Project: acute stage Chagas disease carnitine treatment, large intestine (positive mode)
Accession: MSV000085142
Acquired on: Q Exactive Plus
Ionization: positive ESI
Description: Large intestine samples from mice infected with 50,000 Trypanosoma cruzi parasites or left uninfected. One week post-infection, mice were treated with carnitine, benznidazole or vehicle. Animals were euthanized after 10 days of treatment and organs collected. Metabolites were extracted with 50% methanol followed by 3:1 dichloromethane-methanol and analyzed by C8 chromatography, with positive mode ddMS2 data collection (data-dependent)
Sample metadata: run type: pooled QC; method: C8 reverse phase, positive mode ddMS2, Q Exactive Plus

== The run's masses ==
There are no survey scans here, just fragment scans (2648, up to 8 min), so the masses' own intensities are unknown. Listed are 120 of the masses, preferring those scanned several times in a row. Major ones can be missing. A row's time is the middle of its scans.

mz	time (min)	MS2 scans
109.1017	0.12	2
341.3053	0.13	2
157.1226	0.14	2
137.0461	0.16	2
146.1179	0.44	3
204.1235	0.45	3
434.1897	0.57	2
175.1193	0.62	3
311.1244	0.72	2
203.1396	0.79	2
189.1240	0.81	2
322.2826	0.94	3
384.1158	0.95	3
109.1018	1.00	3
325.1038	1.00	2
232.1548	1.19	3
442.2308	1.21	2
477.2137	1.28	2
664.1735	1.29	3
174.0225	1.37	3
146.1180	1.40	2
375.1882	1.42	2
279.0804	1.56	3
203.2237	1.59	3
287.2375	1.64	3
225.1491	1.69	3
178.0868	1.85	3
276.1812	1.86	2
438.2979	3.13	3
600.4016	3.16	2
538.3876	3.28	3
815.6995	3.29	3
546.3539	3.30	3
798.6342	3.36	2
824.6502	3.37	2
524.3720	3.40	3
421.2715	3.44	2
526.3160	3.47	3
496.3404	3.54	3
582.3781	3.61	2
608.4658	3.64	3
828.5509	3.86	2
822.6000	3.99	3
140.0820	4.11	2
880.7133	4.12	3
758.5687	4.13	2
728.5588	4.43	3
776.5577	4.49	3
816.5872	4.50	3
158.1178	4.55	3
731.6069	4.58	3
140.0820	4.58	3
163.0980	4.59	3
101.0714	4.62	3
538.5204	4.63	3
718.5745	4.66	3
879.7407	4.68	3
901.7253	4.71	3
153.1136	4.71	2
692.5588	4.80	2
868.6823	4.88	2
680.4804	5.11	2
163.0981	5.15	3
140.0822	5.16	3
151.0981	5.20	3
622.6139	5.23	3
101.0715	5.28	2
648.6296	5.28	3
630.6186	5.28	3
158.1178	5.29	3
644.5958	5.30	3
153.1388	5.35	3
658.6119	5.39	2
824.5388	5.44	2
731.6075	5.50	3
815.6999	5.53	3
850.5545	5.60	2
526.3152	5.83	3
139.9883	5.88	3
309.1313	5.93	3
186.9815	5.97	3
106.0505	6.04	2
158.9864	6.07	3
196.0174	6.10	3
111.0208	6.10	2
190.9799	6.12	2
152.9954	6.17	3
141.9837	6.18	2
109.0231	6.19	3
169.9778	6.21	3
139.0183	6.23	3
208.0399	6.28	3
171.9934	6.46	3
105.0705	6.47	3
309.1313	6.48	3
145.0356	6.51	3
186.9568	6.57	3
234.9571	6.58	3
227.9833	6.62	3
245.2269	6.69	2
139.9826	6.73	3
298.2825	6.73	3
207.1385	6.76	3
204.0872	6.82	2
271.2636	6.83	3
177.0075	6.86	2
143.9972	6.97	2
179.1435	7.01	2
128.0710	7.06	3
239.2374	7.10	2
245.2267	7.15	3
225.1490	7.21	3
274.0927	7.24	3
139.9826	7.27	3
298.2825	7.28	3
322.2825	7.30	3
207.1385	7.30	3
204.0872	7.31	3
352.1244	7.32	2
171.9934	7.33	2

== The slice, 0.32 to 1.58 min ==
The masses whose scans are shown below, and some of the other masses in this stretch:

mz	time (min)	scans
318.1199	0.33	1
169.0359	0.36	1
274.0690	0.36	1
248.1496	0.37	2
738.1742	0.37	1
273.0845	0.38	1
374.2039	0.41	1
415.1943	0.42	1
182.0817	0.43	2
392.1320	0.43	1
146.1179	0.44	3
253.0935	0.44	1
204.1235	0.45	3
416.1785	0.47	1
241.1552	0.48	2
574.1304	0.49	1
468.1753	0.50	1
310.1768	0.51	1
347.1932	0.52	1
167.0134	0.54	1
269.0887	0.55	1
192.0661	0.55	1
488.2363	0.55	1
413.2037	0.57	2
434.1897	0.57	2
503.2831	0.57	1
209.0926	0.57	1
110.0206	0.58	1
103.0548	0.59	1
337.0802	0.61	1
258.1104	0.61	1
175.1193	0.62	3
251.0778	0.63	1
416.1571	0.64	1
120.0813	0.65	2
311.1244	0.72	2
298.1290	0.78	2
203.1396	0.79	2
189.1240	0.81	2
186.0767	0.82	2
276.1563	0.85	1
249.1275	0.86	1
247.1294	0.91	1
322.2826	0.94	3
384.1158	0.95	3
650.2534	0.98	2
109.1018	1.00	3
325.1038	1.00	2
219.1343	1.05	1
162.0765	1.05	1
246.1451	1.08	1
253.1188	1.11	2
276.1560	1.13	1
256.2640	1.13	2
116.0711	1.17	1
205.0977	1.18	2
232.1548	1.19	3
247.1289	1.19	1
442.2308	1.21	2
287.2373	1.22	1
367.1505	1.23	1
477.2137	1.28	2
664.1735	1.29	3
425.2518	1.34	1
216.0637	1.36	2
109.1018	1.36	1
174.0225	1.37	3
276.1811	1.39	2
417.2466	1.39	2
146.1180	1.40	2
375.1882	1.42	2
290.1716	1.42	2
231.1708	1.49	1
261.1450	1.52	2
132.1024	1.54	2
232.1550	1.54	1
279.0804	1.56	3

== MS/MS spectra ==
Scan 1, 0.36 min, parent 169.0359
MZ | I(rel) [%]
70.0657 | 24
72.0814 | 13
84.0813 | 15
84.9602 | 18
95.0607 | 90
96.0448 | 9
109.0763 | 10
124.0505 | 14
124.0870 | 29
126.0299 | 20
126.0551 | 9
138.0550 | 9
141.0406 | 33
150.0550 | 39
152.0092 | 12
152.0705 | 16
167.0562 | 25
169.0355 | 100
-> The ion is C5H5N4O3+. Much of the strong signal is not assigned to this ion.

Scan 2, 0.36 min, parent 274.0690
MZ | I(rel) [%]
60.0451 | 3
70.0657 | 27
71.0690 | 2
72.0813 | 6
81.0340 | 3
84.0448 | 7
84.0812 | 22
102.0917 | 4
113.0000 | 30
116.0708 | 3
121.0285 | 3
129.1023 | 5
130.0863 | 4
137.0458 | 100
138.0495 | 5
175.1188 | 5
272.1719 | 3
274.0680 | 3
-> Ion formula probably C9H17KNO6+. Another ion of the same compound would help confirm this.
Peaks:
70.0657: C4H8N+
72.0813: C4H10N+
84.0448: C4H6NO+
84.0812: C5H10N+
102.0917: C5H12NO+
113.0000: C3H6KO2+
137.0458: C4H9O5+
274.0680: C9H17KNO6+ precursor

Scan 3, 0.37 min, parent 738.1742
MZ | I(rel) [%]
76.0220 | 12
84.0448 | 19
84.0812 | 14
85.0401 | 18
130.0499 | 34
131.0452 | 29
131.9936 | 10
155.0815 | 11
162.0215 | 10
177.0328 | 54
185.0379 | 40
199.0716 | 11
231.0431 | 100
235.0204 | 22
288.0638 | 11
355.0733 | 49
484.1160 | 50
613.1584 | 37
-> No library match. Formula: undetermined. Fragments with one fitting formula: 130.0499 C5H8NO3+, 85.0401 C3H5N2O+, 84.0812 C5H10N+, 84.0448 C4H6NO+.

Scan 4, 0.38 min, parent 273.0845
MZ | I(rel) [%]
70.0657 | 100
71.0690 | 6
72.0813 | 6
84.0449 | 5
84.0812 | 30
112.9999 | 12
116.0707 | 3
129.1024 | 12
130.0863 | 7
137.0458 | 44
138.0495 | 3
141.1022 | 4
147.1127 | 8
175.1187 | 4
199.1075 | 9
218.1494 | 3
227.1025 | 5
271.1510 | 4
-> Ion formula probably C10H9N8O2+. Another ion of the same compound would help confirm this.

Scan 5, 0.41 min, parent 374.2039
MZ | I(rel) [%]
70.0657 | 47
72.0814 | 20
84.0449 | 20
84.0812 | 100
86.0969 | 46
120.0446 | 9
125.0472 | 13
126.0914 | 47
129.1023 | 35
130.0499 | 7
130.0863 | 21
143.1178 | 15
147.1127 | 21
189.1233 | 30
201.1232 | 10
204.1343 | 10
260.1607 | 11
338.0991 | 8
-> Ion formula probably C15H28N5O6+.
Peaks:
70.0657: C4H8N+
72.0814: C4H10N+
84.0449: C4H6NO+
84.0812: C5H10N+
86.0969: C5H12N+
120.0446: C7H6NO+
125.0472: C6H7NO2+•
126.0914: C7H12NO+
129.1023: C6H13N2O+
130.0499: C5H8NO3+
130.0863: C6H12NO2+
143.1178: C7H15N2O+
147.1127: C6H15N2O2+
189.1233: C8H17N2O3+
201.1232: C9H17N2O3+
204.1343: C8H18N3O3+
260.1607: C11H22N3O4+

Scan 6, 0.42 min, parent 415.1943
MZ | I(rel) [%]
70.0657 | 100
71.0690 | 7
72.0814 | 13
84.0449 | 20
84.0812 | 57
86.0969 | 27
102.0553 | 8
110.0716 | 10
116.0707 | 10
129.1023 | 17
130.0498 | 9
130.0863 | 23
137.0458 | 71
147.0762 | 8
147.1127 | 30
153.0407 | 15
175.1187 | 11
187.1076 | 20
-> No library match. Formula candidates: C16H27N6O7+, score 0.14. Fragments with one fitting formula: 147.1127 C6H15N2O2+, 147.0762 C5H11N2O3+, 130.0498 C5H8NO3+, 116.0707 C5H10NO2+, 110.0716 C5H8N3+, 102.0553 C4H8NO2+, 86.0969 C5H12N+, 84.0812 C5H10N+, 84.0449 C4H6NO+, 72.0814 C4H10N+, 70.0657 C4H8N+.

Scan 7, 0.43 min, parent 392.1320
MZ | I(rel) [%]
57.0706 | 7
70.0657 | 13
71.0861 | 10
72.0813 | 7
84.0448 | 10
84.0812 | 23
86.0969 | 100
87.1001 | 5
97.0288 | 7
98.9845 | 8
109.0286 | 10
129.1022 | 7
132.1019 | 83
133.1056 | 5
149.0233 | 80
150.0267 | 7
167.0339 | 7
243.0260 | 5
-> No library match. Formula: undetermined. Fragments with one fitting formula: 97.0288 C5H5O2+, 86.0969 C5H12N+, 84.0812 C5H10N+, 84.0448 C4H6NO+, 72.0813 C4H10N+, 71.0861 C5H11+, 70.0657 C4H8N+, 57.0706 C4H9+.

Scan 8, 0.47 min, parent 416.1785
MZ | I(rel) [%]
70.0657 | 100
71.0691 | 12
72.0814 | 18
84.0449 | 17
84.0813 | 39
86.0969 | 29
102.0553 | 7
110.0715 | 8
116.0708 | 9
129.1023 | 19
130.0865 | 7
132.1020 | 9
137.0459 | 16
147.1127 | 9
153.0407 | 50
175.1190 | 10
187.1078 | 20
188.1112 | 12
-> Ion formula probably C17H30N5O3S2+. Another ion of the same compound would help confirm this.
Peaks:
70.0657: C4H8N+
72.0814: C4H10N+
84.0449: C4H6NO+
84.0813: C5H10N+
86.0969: C5H12N+
102.0553: C4H8NO2+
110.0715: C5H8N3+
116.0708: C5H10NO2+
129.1023: C6H13N2O+
130.0865: C6H12NO2+
132.1020: C6H14NO2+
147.1127: C6H15N2O2+
175.1190: C6H15N4O2+
187.1078: C8H15N2O3+
188.1112: C9H18NOS+

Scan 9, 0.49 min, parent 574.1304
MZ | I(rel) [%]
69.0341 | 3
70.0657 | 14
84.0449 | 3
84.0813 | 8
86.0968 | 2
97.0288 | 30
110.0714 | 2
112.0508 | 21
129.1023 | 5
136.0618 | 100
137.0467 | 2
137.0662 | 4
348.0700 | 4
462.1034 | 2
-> Ion C19H25N7O12P+, likely [M+H]+ of C19H24N7O12P; structure open.
Peaks:
70.0657: C4H8N+
84.0813: C5H10N+
97.0288: C5H5O2+
112.0508: C4H6N3O+
129.1023: C6H13N2O+
Ranked candidates for C19H24N7O12P [M+H]+:
Nc1ncnc2c1ncn2C1OC(CO)C(OP(=O)(O)OCC2OC(n3ccc(=O)[nH]c3=O)C(O)C2O)C1O 25%
Uridylyladenosine, Nc1ncnc2c1ncn2C1OC(COP(=O)(O)OC2C(CO)OC(n3ccc(=O)[nH]c3=O)C2O)C(O)C1O 17%
other 58%

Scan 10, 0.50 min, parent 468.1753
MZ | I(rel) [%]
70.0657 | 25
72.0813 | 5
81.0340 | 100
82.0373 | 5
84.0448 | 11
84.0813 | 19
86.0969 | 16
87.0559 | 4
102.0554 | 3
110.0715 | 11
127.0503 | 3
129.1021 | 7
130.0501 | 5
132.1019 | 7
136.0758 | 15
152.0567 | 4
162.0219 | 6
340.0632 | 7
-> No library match. Formula: undetermined. Fragments with one fitting formula: 110.0715 C5H8N3+, 86.0969 C5H12N+, 84.0813 C5H10N+, 84.0448 C4H6NO+, 81.0340 C5H5O+, 70.0657 C4H8N+.

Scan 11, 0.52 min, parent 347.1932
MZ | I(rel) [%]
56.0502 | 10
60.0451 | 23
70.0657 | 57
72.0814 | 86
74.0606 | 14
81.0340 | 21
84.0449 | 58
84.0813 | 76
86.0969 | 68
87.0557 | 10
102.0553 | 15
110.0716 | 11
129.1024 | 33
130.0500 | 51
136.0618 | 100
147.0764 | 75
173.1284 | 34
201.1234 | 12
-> The ion is C14H27N4O6+.
Peaks:
56.0502: C3H6N+
60.0451: C2H6NO+
70.0657: C4H8N+
72.0814: C4H10N+
74.0606: C3H8NO+
81.0340: C5H5O+
84.0449: C4H6NO+
84.0813: C5H10N+
86.0969: C5H12N+
87.0557: C3H7N2O+
102.0553: C4H8NO2+
110.0716: C5H8N3+
129.1024: C6H13N2O+
130.0500: C5H8NO3+
147.0764: C5H11N2O3+
173.1284: C8H17N2O2+
201.1234: C9H17N2O3+

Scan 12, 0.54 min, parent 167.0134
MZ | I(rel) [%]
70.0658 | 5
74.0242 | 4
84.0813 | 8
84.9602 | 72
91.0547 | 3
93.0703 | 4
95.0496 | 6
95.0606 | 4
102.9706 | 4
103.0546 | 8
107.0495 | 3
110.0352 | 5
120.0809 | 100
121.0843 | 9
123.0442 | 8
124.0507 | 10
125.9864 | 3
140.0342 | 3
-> Reads as calcium adduct ion (CaC5H7N2O2+). A better scan would help confirm this.

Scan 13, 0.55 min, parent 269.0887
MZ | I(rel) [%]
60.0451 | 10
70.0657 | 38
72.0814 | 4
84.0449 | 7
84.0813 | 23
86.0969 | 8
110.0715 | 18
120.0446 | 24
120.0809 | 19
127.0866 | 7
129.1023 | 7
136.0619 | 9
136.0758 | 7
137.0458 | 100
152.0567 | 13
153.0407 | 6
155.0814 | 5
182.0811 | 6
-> [M+H]+ of C10H12N4O5; best candidate, uncertain: Inosine, O=c1nc[nH]c2c1ncn2C1OC(CO)C(O)C1O. Likely class: Purine nucleosides.
Peaks:
60.0451: C2H6NO+
70.0657: C4H8N+
72.0814: C4H10N+
84.0449: C4H6NO+
84.0813: C5H10N+
110.0715: C5H8N3+
120.0446: C7H6NO+
120.0809: C8H10N+
127.0866: C6H11N2O+
136.0758: C8H10NO+
137.0458: C5H5N4O+
152.0567: C4H10NO5+
153.0407: C5H5N4O2+
155.0814: C7H11N2O2+
182.0811: C9H12NO3+
Ranked candidates for C10H12N4O5 [M+H]+:
Inosine, O=c1nc[nH]c2c1ncn2C1OC(CO)C(O)C1O 57%
Allopurinol riboside, OCC1OC(n2ncc3c(O)ncnc32)C(O)C1O 16%
other 27%

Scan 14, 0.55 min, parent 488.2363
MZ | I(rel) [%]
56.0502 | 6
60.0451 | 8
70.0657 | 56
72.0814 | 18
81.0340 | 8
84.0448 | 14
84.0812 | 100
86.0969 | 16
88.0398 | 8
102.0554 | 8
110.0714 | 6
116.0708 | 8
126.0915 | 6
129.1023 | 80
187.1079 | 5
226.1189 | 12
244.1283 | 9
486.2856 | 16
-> [M+H]+ of C20H33N5O9; probably Ac-SDKP, CC(=O)NC(CO)C(=O)NC(CC(=O)O)C(=O)NC(CCCCN)C(=O)N1CCCC1C(=O)O or a near isomer. Likely class: Polypeptides.
Peaks:
56.0502: C3H6N+
60.0451: C2H6NO+
70.0657: C4H8N+
72.0814: C4H10N+
81.0340: C5H5O+
84.0448: C4H6NO+
84.0812: C5H10N+
86.0969: C5H12N+
88.0398: C3H6NO2+
102.0554: C4H8NO2+
110.0714: C5H8N3+
116.0708: C5H10NO2+
126.0915: C7H12NO+
129.1023: C6H13N2O+
187.1079: C8H15N2O3+
226.1189: C10H16N3O3+

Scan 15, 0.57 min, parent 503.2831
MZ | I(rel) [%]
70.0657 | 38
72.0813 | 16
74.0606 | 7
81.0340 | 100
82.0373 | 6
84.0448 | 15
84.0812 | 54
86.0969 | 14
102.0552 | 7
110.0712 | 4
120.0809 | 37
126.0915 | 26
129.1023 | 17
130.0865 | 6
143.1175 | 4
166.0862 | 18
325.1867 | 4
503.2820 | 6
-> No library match. Formula: undetermined. Fragments with one fitting formula: 120.0809 C8H10N+, 102.0552 C4H8NO2+, 86.0969 C5H12N+, 84.0812 C5H10N+, 84.0448 C4H6NO+, 81.0340 C5H5O+, 74.0606 C3H8NO+, 72.0813 C4H10N+, 70.0657 C4H8N+.

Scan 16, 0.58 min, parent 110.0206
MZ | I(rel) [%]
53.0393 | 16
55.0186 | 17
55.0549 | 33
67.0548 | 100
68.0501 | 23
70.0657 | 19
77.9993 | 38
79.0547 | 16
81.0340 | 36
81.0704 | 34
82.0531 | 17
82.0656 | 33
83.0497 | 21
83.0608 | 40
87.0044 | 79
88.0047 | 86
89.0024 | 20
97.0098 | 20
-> Likely inorganic or metal-containing ion. A better scan would help confirm this.

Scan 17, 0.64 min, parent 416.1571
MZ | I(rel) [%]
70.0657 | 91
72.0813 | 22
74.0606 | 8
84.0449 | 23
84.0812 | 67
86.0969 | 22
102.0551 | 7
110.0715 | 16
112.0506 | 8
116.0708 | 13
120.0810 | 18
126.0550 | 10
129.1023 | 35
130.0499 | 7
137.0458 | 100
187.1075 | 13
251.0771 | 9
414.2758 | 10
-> Ion formula probably C19H22N5O6+.
Peaks:
70.0657: C4H8N+
72.0813: C4H10N+
74.0606: C3H8NO+
84.0449: C4H6NO+
84.0812: C5H10N+
86.0969: C5H12N+
102.0551: C4H8NO2+
110.0715: C5H8N3+
112.0506: C4H6N3O+
116.0708: C5H10NO2+
120.0810: C8H10N+
126.0550: C6H8NO2+
129.1023: C6H13N2O+
130.0499: C5H8NO3+
187.1075: C8H15N2O3+
251.0771: C10H11N4O4+
Ranked candidates for C19H21N5O6 [M+H]+:
NC(Cc1ccccc1)C(=O)OCC1OC(n2cnc3c(=O)[nH]cnc32)C(O)C1O 35%
other 65%

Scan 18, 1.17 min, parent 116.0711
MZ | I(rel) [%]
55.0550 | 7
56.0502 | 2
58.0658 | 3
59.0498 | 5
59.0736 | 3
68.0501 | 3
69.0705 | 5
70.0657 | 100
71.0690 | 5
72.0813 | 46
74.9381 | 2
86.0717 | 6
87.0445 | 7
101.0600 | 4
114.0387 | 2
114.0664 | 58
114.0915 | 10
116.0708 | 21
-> Ion C5H10NO2+, likely [M+H]+ of C5H9NO2; structure open. Likely class: Carboxylic acids and derivatives.
Peaks:
55.0550: C4H7+
59.0498: C3H7O+
70.0657: C4H8N+
72.0813: C4H10N+
87.0445: C4H7O2+
116.0708: C5H10NO2+ precursor
Ranked candidates for C5H9NO2 [M+H]+:
Proline, O=C(O)C1CCCN1 17%
2-imino-3-methylbutanoic acid, CC(C)C(=N)C(=O)O 4%
2-(prop-1-enylamino)acetic acid, CC=CNCC(=O)O 3%
other 76%

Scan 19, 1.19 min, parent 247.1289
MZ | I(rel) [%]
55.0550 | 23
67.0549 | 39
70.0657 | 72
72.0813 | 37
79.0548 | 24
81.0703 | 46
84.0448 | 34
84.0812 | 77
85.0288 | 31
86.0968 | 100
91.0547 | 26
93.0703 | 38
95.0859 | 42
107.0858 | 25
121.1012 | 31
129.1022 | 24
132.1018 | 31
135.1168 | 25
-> Ion C10H19N2O5+, likely [M+H]+ of C10H18N2O5; structure open. Likely class: Carboxylic acids and derivatives.
Peaks:
55.0550: C4H7+
67.0549: C5H7+
70.0657: C4H8N+
72.0813: C4H10N+
79.0548: C6H7+
81.0703: C6H9+
84.0448: C4H6NO+
84.0812: C5H10N+
85.0288: C4H5O2+
86.0968: C5H12N+
91.0547: C7H7+
93.0703: C7H9+
95.0859: C7H11+
107.0858: C8H11+
121.1012: C9H13+
129.1022: C6H13N2O+
132.1018: C6H14NO2+
Ranked candidates for C10H18N2O5 [M+H]+:
Asp-Ile, CCC(C)C(NC(=O)C(N)CC(=O)O)C(=O)O 9%
aspartylleucine, CC(C)CC(NC(=O)C(N)CC(=O)O)C(=O)O 4%
other 87%

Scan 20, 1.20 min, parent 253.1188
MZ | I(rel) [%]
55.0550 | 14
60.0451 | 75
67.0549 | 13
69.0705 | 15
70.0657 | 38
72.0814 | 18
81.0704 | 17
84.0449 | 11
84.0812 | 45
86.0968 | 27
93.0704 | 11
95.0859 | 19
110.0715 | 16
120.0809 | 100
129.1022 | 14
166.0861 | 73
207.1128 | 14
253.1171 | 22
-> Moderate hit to Ser-phe, NC(CO)C(=O)NC(Cc1ccccc1)C(=O)O; C12H16N2O4 as [M+H]+. The formula is firmer than the structure. Class: Carboxylic acids and derivatives.
Peaks:
60.0451: C2H6NO+
69.0705: C5H9+
70.0657: C4H8N+
72.0814: C4H10N+
81.0704: C6H9+
84.0449: C4H6NO+
84.0812: C5H10N+
86.0968: C5H12N+
95.0859: C7H11+
120.0809: C8H10N+
129.1022: C6H13N2O+
166.0861: C9H12NO2+
207.1128: C11H15N2O2+
253.1171: C12H17N2O4+ precursor

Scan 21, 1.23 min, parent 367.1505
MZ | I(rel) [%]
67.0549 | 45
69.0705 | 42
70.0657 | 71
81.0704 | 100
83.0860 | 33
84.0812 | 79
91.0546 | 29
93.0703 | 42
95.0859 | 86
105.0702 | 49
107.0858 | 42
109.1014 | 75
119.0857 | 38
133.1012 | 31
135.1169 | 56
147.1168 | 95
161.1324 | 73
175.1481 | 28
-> Ion C17H23N2O7+; neutral C17H19NO7, RDBE 9; structure open.
Peaks:
67.0549: C5H7+
69.0705: C5H9+
70.0657: C4H8N+
81.0704: C6H9+
83.0860: C6H11+
84.0812: C5H10N+
91.0546: C7H7+
93.0703: C7H9+
95.0859: C7H11+
105.0702: C8H9+
107.0858: C8H11+
109.1014: C8H13+
119.0857: C9H11+
133.1012: C10H13+
135.1169: C10H15+
147.1168: C11H15+
161.1324: C12H17+
175.1481: C13H19+

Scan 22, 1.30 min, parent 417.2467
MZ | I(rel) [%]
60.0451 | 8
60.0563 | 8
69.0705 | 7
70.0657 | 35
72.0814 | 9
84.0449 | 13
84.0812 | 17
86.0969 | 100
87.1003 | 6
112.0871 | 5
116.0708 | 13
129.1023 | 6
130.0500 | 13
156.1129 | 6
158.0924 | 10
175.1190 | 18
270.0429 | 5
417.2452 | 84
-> Ion C17H33N6O6+, likely [M+H]+ of C17H32N6O6; structure open.
Peaks:
60.0451: C2H6NO+
69.0705: C5H9+
70.0657: C4H8N+
72.0814: C4H10N+
84.0449: C4H6NO+
84.0812: C5H10N+
86.0969: C5H12N+
112.0871: C5H10N3+
116.0708: C5H10NO2+
129.1023: C6H13N2O+
130.0500: C5H8NO3+
156.1129: C7H14N3O+
158.0924: C6H12N3O2+
175.1190: C6H15N4O2+
417.2452: C17H33N6O6+ precursor

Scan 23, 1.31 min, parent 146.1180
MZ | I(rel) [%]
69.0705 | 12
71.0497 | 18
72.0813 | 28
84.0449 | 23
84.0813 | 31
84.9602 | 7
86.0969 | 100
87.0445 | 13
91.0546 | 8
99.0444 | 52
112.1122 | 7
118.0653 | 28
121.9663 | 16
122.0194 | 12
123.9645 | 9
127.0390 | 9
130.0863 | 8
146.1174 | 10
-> The ion is C7H16NO2+. Likely class: Carboxylic acids and derivatives.
Peaks:
69.0705: C5H9+
71.0497: C4H7O+
72.0813: C4H10N+
84.0449: C4H6NO+
84.0813: C5H10N+
86.0969: C5H12N+
87.0445: C4H7O2+
130.0863: C6H12NO2+
146.1174: C7H16NO2+ precursor

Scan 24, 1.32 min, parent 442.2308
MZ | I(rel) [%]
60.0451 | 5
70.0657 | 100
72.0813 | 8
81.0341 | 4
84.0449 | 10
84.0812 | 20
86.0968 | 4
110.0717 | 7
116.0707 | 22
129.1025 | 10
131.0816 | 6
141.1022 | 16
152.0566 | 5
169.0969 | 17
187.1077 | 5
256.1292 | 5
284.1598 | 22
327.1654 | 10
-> Ion C19H32N5O7+, likely [M+H]+ of C19H31N5O7; structure open.
Peaks:
60.0451: C2H6NO+
70.0657: C4H8N+
72.0813: C4H10N+
84.0449: C4H6NO+
84.0812: C5H10N+
86.0968: C5H12N+
110.0717: C5H8N3+
116.0707: C5H10NO2+
129.1025: C6H13N2O+
131.0816: C5H11N2O2+
141.1022: C7H13N2O+
169.0969: C8H13N2O2+
187.1077: C8H15N2O3+
256.1292: C11H18N3O4+
284.1598: C13H22N3O4+

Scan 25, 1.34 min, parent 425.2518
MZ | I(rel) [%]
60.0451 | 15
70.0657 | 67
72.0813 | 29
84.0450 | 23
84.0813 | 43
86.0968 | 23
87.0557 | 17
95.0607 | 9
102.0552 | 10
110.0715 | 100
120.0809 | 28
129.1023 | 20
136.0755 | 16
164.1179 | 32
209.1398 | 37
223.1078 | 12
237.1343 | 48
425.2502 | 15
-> Ion C19H33N6O5+, likely [M+H]+ of C19H32N6O5; structure open. Likely class: Polypeptides.
Peaks:
60.0451: C2H6NO+
70.0657: C4H8N+
72.0813: C4H10N+
84.0450: C4H6NO+
84.0813: C5H10N+
86.0968: C5H12N+
87.0557: C3H7N2O+
95.0607: C5H7N2+
102.0552: C4H8NO2+
110.0715: C5H8N3+
120.0809: C8H10N+
129.1023: C6H13N2O+
136.0755: C8H10NO+
164.1179: C9H14N3+
223.1078: C11H15N2O3+
237.1343: C11H17N4O2+
425.2502: C19H33N6O5+ precursor
Ranked candidates for C19H32N6O5 [M+H]+:
CCC(C)C(NC(=O)C(NC(=O)C(N)Cc1cnc[nH]1)C(C)C)C(=O)NCC(=O)O (in silico) 12%
CC(C)CC(NC(=O)C(NC(=O)C(N)Cc1cnc[nH]1)C(C)C)C(=O)NCC(=O)O (in silico) 7%
other 81%

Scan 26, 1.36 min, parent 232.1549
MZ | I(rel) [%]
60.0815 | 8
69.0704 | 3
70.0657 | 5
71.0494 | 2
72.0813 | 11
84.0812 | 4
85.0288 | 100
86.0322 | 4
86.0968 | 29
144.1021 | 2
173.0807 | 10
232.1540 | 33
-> acylcarnitine; CAR 4:0; C11H21NO4; [M+H]+.
Peaks:
60.0815: C3H10N+
70.0657: C4H8N+
72.0813: C4H10N+
84.0812: C5H10N+
85.0288: C4H5O2+
86.0968: C5H12N+
173.0807: C8H13O4+
232.1540: C11H22NO4+ precursor

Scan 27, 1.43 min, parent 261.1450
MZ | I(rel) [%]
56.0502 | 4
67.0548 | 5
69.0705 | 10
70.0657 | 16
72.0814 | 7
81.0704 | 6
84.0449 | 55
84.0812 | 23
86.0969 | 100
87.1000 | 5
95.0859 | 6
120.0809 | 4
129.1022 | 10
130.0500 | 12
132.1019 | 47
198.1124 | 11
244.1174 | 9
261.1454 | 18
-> [M+H]+ of C11H20N2O5. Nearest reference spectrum gamma-Glutamylleucine, CC(C)CC(NC(=O)CCC(N)C(=O)O)C(=O)O; the fit is partial, so an isomer is as likely. Compound class: Organic acids and derivatives > Carboxylic acids and derivatives.
Peaks:
56.0502: C3H6N+
84.0449: C4H6NO+
86.0969: C5H12N+
130.0500: C5H8NO3+
132.1019: C6H14NO2+
198.1124: C10H16NO3+
244.1174: C11H18NO5+
261.1454: C11H21N2O5+ precursor

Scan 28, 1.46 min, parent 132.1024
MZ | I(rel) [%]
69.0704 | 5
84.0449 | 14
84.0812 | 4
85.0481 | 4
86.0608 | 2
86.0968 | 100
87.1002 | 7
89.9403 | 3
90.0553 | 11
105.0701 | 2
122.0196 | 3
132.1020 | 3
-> The ion is C6H14NO2+. Likely class: Carboxylic acids and derivatives. May be an in-source fragment.
Peaks:
69.0704: C5H9+
84.0449: C4H6NO+
84.0812: C5H10N+
86.0968: C5H12N+
90.0553: C3H8NO2+
132.1020: C6H14NO2+ precursor

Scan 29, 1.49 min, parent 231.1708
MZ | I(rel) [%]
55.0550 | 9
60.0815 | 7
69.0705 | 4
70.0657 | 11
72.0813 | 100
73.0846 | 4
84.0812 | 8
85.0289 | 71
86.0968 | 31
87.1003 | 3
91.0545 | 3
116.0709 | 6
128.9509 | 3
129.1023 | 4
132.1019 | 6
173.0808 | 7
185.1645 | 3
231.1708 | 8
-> Level 3: C11H22N2O3 | [M+H]+ | ValylIsoleucine or isomer | CCC(C)C(NC(=O)C(N)C(C)C)C(=O)O.
Peaks:
55.0550: C4H7+
70.0657: C4H8N+
72.0813: C4H10N+
84.0812: C5H10N+
86.0968: C5H12N+
116.0709: C5H10NO2+
129.1023: C6H13N2O+
132.1019: C6H14NO2+
185.1645: C10H21N2O+
231.1708: C11H23N2O3+ precursor

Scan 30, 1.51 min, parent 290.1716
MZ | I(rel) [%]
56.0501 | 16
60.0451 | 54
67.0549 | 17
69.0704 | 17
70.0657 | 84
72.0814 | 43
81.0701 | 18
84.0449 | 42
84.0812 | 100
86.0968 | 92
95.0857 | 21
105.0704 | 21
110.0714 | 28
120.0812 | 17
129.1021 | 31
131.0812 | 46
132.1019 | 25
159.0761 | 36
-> Ion C12H24N3O5+, likely [M+H]+ of C12H23N3O5; structure open.
Peaks:
56.0501: C3H6N+
60.0451: C2H6NO+
67.0549: C5H7+
69.0704: C5H9+
70.0657: C4H8N+
72.0814: C4H10N+
81.0701: C6H9+
84.0449: C4H6NO+
84.0812: C5H10N+
86.0968: C5H12N+
95.0857: C7H11+
105.0704: C8H9+
110.0714: C5H8N3+
120.0812: C8H10N+
129.1021: C6H13N2O+
131.0812: C5H11N2O2+
132.1019: C6H14NO2+
159.0761: C6H11N2O3+

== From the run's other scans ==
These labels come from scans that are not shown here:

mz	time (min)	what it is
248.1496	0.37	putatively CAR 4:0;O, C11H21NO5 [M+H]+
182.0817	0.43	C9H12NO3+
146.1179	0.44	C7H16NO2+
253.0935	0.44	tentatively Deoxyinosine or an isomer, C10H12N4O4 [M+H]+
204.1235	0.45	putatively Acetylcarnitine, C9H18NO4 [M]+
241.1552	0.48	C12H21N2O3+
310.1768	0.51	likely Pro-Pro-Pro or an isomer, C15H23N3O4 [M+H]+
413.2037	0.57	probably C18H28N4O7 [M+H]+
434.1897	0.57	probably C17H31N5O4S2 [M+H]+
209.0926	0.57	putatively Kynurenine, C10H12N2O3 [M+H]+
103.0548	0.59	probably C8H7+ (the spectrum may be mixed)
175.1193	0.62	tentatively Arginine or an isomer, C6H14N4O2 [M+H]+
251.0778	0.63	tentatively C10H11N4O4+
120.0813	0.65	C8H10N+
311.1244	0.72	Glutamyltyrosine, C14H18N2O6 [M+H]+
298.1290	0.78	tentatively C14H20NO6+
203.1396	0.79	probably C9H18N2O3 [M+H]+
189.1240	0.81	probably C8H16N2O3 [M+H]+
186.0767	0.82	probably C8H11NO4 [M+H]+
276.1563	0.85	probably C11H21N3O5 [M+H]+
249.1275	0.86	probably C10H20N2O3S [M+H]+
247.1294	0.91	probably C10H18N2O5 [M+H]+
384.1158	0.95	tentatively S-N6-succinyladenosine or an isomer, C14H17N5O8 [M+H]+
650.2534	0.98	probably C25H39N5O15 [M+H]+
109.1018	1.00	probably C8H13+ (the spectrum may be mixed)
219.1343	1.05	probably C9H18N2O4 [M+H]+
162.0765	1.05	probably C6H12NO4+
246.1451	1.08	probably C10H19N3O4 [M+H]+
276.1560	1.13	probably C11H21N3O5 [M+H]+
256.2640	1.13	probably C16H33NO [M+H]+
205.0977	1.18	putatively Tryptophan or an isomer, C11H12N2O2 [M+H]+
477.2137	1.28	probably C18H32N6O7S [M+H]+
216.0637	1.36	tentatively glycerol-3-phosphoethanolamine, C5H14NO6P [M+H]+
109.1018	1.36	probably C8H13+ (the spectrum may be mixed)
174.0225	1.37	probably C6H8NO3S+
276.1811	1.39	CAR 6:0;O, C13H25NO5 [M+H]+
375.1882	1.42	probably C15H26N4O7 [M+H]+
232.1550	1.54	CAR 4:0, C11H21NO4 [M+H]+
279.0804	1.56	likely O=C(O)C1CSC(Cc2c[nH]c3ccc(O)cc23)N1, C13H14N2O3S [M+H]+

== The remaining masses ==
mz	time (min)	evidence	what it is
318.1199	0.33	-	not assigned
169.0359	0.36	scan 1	probably C5H5N4O3+ (the spectrum may be mixed)
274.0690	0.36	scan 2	tentatively C9H17KNO6+
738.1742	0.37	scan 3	not assigned
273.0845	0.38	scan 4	tentatively C10H9N8O2+
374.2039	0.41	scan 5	tentatively C15H28N5O6+
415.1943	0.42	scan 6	not assigned
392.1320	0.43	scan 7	not assigned
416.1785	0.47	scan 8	tentatively C17H30N5O3S2+
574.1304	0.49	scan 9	probably C19H24N7O12P [M+H]+
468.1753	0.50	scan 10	not assigned
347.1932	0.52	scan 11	C14H27N4O6+
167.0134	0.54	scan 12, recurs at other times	probably a calcium adduct ion (perhaps background, or a peak's tail)
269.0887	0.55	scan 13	tentatively Inosine, C10H12N4O5 [M+H]+
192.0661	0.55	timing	probably [M+H-NH3]+ of the molecule that gives 209.0926 (putatively Kynurenine)
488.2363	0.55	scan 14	likely Ac-SDKP or an isomer, C20H33N5O9 [M+H]+
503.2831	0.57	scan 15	not assigned
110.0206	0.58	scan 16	probably an inorganic or metal-containing ion
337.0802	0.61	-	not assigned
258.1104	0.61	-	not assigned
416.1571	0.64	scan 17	tentatively C19H22N5O6+
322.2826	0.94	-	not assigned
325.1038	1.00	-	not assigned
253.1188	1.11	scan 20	tentatively Ser-phe or an isomer, C12H16N2O4 [M+H]+
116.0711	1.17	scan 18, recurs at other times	probably C5H9NO2 [M+H]+ (perhaps background, or a peak's tail)
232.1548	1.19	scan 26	CAR 4:0, C11H21NO4 [M+H]+
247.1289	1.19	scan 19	probably C10H18N2O5 [M+H]+
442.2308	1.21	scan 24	probably C19H31N5O7 [M+H]+
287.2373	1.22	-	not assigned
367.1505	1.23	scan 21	C17H23N2O7+
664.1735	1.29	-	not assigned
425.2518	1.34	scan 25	probably C19H32N6O5 [M+H]+
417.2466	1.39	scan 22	probably C17H32N6O6 [M+H]+
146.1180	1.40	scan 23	C7H16NO2+
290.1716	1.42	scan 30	probably C12H23N3O5 [M+H]+
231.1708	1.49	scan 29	tentatively ValylIsoleucine or an isomer, C11H22N2O3 [M+H]+
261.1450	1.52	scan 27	tentatively gamma-Glutamylleucine or an isomer, C11H20N2O5 [M+H]+
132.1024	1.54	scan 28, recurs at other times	C6H14NO2+ (perhaps background, or a peak's tail)

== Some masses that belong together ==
- At 0.57 min, 2 masses probably come from one molecule, putatively Kynurenine (C10H12N2O3): 209.0926 [M+H]+ and 192.0661 [M+H-NH3]+.